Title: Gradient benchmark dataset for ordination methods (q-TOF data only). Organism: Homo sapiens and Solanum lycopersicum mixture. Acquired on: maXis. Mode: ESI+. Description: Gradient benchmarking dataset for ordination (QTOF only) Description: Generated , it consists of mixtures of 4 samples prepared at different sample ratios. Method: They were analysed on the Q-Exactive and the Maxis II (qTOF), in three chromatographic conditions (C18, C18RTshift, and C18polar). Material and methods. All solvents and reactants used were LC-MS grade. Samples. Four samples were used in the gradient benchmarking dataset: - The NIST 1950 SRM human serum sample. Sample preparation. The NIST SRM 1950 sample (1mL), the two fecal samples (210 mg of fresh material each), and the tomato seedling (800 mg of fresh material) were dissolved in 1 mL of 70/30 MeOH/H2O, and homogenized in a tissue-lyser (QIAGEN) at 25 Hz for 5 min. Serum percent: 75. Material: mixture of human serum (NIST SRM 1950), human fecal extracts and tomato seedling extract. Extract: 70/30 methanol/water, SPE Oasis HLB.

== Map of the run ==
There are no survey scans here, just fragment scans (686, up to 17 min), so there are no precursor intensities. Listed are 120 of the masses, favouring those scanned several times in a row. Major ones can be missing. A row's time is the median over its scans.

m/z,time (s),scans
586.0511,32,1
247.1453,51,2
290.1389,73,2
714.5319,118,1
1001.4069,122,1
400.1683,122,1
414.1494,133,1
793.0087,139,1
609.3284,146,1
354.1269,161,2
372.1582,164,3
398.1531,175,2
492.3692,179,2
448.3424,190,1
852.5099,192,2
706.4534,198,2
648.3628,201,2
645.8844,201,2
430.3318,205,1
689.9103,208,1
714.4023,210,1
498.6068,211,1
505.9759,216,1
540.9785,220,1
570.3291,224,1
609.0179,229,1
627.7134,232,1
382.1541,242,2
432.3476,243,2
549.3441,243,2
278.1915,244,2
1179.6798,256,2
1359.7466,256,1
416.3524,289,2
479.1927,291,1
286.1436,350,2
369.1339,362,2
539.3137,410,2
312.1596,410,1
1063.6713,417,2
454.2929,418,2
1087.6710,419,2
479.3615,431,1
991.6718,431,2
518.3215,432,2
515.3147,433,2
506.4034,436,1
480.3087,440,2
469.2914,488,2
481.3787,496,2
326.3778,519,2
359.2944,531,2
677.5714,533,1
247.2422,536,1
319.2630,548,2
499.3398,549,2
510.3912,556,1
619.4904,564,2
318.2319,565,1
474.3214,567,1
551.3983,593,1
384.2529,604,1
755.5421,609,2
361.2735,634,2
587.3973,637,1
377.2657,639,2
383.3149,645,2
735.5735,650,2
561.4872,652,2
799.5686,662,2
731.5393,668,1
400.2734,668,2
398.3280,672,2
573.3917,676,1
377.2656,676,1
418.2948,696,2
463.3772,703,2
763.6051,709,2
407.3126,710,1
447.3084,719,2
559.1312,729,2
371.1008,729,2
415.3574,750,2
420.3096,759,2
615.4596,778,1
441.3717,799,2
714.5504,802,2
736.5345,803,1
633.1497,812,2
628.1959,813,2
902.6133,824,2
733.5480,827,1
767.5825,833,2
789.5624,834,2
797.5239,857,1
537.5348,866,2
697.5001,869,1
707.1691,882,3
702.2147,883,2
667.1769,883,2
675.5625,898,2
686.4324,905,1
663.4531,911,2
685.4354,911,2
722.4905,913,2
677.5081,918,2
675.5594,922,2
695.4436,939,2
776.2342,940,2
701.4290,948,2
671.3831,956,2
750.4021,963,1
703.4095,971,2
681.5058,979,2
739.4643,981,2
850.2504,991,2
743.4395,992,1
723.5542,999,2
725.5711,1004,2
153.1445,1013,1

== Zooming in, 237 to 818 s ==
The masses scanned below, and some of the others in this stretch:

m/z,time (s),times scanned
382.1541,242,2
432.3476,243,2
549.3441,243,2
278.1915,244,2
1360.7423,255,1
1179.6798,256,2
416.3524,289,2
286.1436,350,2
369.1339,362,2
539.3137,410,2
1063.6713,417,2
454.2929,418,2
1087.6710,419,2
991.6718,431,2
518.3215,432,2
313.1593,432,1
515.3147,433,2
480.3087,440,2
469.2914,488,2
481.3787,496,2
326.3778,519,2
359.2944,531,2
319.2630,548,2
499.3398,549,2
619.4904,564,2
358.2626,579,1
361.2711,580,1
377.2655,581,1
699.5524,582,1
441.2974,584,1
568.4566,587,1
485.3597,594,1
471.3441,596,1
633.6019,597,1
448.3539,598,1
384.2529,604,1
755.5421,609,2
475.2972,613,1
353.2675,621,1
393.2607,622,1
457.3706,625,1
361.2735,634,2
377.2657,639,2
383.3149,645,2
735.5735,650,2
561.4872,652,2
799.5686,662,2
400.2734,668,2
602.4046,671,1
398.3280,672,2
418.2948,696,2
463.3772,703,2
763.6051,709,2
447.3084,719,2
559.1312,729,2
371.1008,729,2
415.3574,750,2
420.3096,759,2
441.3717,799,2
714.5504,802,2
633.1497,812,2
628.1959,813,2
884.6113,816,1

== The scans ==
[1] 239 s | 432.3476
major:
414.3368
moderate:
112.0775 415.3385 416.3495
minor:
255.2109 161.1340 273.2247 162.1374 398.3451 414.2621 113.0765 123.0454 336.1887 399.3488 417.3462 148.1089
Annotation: The ion is C27H46NO3+. A better scan would help confirm this.
Fragment ions: 255.2109 C19H27+; 414.3368 C27H44NO2+ loss of H2O

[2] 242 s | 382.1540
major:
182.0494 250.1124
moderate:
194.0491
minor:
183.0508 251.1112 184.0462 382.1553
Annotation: [M+H]+ of C16H23N5O4S, probably CSc1nc(NCC=C(C)C)c2ncn(C3OC(CO)C(O)C3O)c2n1. Class: Purine nucleosides.
Fragment ions: 182.0494 C6H8N5S+; 184.0462 C5H6N5O3+; 194.0491 C7H8N5S+; 250.1124 C11H16N5S+ from *n1cnc2c(NCC=C(C)C)nc(SC)nc21; 382.1553 C16H24N5O4S+ (precursor)
Candidates for C16H23N5O4S [M+H]+, with the chance of each: CSc1nc(NCC=C(C)C)c2ncn(C3OC(CO)C(O)C3O)c2n1 0.74; not listed 0.26

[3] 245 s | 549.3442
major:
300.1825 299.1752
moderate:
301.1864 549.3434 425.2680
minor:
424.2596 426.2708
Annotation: Ion C32H45N4O4+, likely [M+H]+ of C32H44N4O4; structure open. A better scan would help confirm this.
Fragment ions: 299.1752 C18H23N2O2+; 300.1825 C18H24N2O2+•; 424.2596 C25H34N3O3+; 425.2680 C27H37O4+; 549.3434 C32H45N4O4+ (precursor)

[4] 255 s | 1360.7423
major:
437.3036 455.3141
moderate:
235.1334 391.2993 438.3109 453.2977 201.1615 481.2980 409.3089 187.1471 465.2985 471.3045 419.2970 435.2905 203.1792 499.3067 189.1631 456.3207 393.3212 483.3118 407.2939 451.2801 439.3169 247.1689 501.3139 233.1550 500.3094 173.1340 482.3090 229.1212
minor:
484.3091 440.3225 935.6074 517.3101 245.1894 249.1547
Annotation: [M+H]+ of C72H110O24; probably Coreanoside F1, CC1CCC2(C(=O)OC3OC(CO)C(O)C(O)C3O)CCC3(C)C(=CCC4C5(C)CC(O)C(O)C(C)(C(=O)OC6C(O)CC7(C)C(CCC8(C)C7CC=C7C9C(C(=O)OC%10OC(CO)C(O)C(O)C%10O)(CCC(C)C9(C)O)CCC78C)C6(CO)C(=O)O)C5CCC43C)C2C1(C)O or a near isomer. The selected precursor is its M+1 isotope peak.

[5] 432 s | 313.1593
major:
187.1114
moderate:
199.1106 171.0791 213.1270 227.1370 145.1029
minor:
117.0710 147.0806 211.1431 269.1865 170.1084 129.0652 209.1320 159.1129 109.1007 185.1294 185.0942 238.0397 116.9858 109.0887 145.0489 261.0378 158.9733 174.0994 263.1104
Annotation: Ranked ion formulas (unconfirmed): C23H21O+, score 0.59. Under C23H21O+: assigned product ions: 213.1270 C15H17O+, 209.1320 C16H17+, 199.1106 C14H15O+, 187.1114 C13H15O+, 147.0806 C10H11O+, 109.1007 C8H13+.

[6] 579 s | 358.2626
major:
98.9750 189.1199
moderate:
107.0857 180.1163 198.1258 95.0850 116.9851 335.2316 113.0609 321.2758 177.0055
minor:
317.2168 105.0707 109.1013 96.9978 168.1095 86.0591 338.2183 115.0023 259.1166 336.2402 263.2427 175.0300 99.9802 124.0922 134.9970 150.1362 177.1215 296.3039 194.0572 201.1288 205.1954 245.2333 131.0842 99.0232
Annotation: Low-mass fragments fit 115.0023 C4H3O4+, 109.1013 C8H13+, 107.0857 C8H11+, 95.0850 C7H11+.

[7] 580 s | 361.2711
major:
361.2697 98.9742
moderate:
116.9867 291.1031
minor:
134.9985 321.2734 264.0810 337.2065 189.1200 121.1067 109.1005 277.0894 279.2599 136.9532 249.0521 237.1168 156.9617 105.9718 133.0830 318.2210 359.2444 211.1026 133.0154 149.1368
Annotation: The ion is C21H38NaO3+. Another ion of the same compound would help confirm this.

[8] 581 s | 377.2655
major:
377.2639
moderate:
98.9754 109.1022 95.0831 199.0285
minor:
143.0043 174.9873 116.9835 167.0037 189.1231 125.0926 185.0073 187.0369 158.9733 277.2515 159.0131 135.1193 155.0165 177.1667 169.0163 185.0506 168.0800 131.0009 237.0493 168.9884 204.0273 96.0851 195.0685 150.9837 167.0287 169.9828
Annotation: Ion formula probably C21H38NaO4+. A better scan would help confirm this.

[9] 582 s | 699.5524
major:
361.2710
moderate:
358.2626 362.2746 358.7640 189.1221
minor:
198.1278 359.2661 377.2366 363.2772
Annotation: Ion formula probably C42H76NaO6+.
Fragment ions: 361.2710 C21H38NaO3+

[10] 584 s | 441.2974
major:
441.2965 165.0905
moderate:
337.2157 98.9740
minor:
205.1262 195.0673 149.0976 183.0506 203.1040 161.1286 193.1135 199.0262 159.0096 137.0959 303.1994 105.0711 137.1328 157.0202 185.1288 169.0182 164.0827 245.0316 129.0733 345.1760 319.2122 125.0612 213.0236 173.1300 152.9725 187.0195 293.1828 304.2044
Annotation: Ion formula probably C26H42NaO4+.
Fragment ions: 137.0959 C9H13O+; 137.1328 C10H17+; 165.0905 C10H13O2+; 203.1040 C11H16NaO2+; 441.2965 C26H42NaO4+ (precursor)
Candidates for C26H42O4 [M+Na]+, with the chance of each: 11'-Carboxy-alpha-chromanol, Cc1c(C)c2c(c(C)c1O)CCC(C)(CCCC(C)CCCC(C)CCC(=O)O)O2 0.40; not listed 0.60

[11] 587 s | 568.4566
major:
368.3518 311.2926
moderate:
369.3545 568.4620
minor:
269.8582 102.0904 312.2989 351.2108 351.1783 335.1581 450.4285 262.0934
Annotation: Ion C33H62NO6+, likely [M+H]+ of C33H61NO6; structure open. A better scan would help confirm this.
Fragment ions: 102.0904 C5H12NO+; 311.2926 C20H39O2+; 368.3518 C23H46NO2+; 450.4285 C29H56NO2+; 568.4620 C33H62NO6+ (precursor)
Candidates for C33H61NO6 [M+H]+, with the chance of each: CCCCCCCCCCCCCCCCCC(=O)OCCN1C(C)(C)CC(OC(=O)CCC(=O)O)CC1(C)C (in silico) 0.18; not listed 0.82

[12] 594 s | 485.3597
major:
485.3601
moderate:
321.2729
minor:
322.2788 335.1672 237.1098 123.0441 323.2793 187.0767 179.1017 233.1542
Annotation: Ion formula probably C29H50NaO4+. Another ion of the same compound would help confirm this.

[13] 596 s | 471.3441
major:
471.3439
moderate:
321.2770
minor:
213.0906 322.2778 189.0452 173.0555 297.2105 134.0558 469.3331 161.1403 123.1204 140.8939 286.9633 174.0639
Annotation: Ion formula probably C28H48NaO4+. Another ion of the same compound would help confirm this.

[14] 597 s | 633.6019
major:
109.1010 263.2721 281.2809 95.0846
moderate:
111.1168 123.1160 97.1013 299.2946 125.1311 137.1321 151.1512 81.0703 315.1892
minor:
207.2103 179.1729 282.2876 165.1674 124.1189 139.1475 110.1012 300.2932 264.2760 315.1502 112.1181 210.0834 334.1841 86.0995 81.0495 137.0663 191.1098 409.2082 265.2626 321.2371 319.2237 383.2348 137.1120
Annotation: Ion formula probably C38H81O6+. Another ion of the same compound would help confirm this.
Fragment ions: 81.0703 C6H9+; 95.0846 C7H11+; 97.1013 C7H13+; 109.1010 C8H13+; 111.1168 C8H15+; 123.1160 C9H15+; 137.1321 C10H17+; 139.1475 C10H19+; 207.2103 C15H27+; 263.2721 C19H35+; 299.2946 C19H39O2+

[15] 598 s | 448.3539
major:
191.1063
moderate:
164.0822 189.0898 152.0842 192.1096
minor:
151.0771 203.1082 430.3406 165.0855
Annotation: Ranked ion formulas (unconfirmed): C26H46N3O3+, score 0.59; C24H51NO4P+, score 0.41. Top candidate: [M+H]+ of C26H45N3O3. Under C26H46N3O3+: fragment formulas: 430.3406 C26H44N3O2+, 191.1063 C12H15O2+, 189.0898 C12H13O2+, 164.0822 C8H10N3O+.

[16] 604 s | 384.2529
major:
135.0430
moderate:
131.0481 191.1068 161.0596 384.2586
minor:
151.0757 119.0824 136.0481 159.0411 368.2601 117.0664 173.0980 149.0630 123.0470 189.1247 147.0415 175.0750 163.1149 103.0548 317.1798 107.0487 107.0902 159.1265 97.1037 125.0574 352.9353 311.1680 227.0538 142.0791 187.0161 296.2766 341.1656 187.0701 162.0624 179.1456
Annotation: The ion is C24H34NO3+. Class: Benzodioxoles. A better scan would help confirm this.
Fragment ions: 103.0548 C8H7+; 107.0487 C7H7O+; 131.0481 C9H7O+; 135.0430 C8H7O2+; 151.0757 C9H11O2+; 161.0596 C10H9O2+; 175.0750 C11H11O2+; 191.1068 C12H15O2+

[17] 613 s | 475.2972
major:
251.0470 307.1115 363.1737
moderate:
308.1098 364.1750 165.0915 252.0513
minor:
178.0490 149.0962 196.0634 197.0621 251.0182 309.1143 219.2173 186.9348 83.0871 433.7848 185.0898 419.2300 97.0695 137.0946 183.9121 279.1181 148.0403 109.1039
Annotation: Ion formula probably C28H44O4P+. A better scan would help confirm this.

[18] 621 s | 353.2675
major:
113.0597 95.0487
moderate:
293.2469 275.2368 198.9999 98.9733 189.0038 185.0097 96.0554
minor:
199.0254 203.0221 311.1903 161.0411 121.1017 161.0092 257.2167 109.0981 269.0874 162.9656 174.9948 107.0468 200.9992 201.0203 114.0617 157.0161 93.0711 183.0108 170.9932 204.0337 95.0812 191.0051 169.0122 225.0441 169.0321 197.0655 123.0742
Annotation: The ion is C21H37O4+. A better scan would help confirm this.
Fragment ions: 95.0487 C6H7O+; 113.0597 C6H9O2+; 121.1017 C9H13+; 275.2368 C19H31O+ loss of C2H6O3; 293.2469 C19H33O2+ loss of C2H4O2

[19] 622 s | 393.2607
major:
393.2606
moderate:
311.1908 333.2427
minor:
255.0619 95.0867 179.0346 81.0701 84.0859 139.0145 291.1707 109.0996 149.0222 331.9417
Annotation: Ion formula probably C21H38NaO5+. A better scan would help confirm this.

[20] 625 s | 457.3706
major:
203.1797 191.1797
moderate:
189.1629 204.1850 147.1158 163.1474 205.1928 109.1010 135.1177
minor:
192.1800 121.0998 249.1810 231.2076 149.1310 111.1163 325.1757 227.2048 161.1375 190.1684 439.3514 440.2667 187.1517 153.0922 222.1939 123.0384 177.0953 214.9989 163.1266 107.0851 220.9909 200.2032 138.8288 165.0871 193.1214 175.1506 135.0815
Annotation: Low-mass fragments fit 163.1474 C12H19+, 111.1163 C8H15+, 109.1010 C8H13+, 107.0851 C8H11+.

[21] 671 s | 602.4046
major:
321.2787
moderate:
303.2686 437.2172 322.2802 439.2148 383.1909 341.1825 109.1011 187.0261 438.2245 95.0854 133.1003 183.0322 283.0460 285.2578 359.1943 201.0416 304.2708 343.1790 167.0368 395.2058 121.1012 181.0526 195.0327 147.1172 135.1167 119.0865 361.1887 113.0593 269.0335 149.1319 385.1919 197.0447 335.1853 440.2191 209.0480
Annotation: Low-mass fragments fit 149.1319 C11H17+, 147.1172 C11H15+, 135.1167 C10H15+, 133.1003 C10H13+, 121.1012 C9H13+, 113.0593 C6H9O2+, 109.1011 C8H13+, 95.0854 C7H11+.

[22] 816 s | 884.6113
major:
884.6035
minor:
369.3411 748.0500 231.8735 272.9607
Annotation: Ion formula probably C46H87NNaO13+. Another ion of the same compound would help confirm this.

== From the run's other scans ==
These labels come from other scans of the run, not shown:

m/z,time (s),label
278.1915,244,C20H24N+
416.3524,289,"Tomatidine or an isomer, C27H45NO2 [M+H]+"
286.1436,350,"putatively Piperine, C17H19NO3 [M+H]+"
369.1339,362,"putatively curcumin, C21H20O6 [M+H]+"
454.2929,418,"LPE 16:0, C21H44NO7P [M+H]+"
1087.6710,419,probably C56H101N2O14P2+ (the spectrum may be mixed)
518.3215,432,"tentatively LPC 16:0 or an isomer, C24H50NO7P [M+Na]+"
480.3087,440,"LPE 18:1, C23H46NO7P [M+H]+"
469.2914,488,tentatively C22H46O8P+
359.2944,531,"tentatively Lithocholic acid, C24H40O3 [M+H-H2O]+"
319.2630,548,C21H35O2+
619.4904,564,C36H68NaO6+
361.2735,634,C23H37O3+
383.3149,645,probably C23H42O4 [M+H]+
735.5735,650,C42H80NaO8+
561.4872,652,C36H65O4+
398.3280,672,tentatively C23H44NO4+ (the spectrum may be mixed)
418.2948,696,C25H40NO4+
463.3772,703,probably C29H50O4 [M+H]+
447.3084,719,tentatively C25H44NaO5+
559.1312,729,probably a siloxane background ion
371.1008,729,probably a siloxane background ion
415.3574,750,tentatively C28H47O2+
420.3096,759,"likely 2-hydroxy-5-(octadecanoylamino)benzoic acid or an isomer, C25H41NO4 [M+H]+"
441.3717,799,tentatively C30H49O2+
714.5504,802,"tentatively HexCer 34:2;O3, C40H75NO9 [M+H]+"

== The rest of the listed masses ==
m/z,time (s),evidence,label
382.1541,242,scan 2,"likely CSc1nc(NCC=C(C)C)c2ncn(C3OC(CO)C(O)C3O)c2n1, C16H23N5O4S [M+H]+"
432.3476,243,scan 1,probably C27H46NO3+
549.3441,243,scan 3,probably C32H44N4O4 [M+H]+
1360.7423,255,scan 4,perhaps an isotope peak of C72H111O24+
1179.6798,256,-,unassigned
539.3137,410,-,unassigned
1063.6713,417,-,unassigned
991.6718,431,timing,probably [2M+H]+ of the molecule that gives 518.3215 (tentatively LPC 16:0 or an isomer)
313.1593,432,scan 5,unassigned
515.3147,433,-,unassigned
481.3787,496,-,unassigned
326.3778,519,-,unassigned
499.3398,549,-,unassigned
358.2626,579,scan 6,unassigned
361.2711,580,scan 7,probably C21H38NaO3+
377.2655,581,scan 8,tentatively C21H38NaO4+
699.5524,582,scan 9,tentatively C42H76NaO6+
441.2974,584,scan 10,tentatively C26H42NaO4+
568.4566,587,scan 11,probably C33H61NO6 [M+H]+
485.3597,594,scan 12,tentatively C29H50NaO4+
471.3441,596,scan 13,tentatively C28H48NaO4+
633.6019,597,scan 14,tentatively C38H81O6+
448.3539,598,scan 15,unassigned
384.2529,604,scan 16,probably C24H34NO3+
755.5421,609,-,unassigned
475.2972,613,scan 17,tentatively C28H44O4P+
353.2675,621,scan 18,probably C21H37O4+
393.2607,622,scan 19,tentatively C21H38NaO5+
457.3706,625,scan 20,unassigned
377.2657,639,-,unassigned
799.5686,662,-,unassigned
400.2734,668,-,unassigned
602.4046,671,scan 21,unassigned
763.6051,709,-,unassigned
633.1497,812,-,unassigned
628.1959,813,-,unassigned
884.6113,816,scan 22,tentatively C46H87NNaO13+

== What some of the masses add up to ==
- At 432 s, 2 masses probably come from one molecule, tentatively LPC 16:0 or an isomer (C24H50NO7P): 518.3215 [M+Na]+ and 991.6718 [2M+H]+.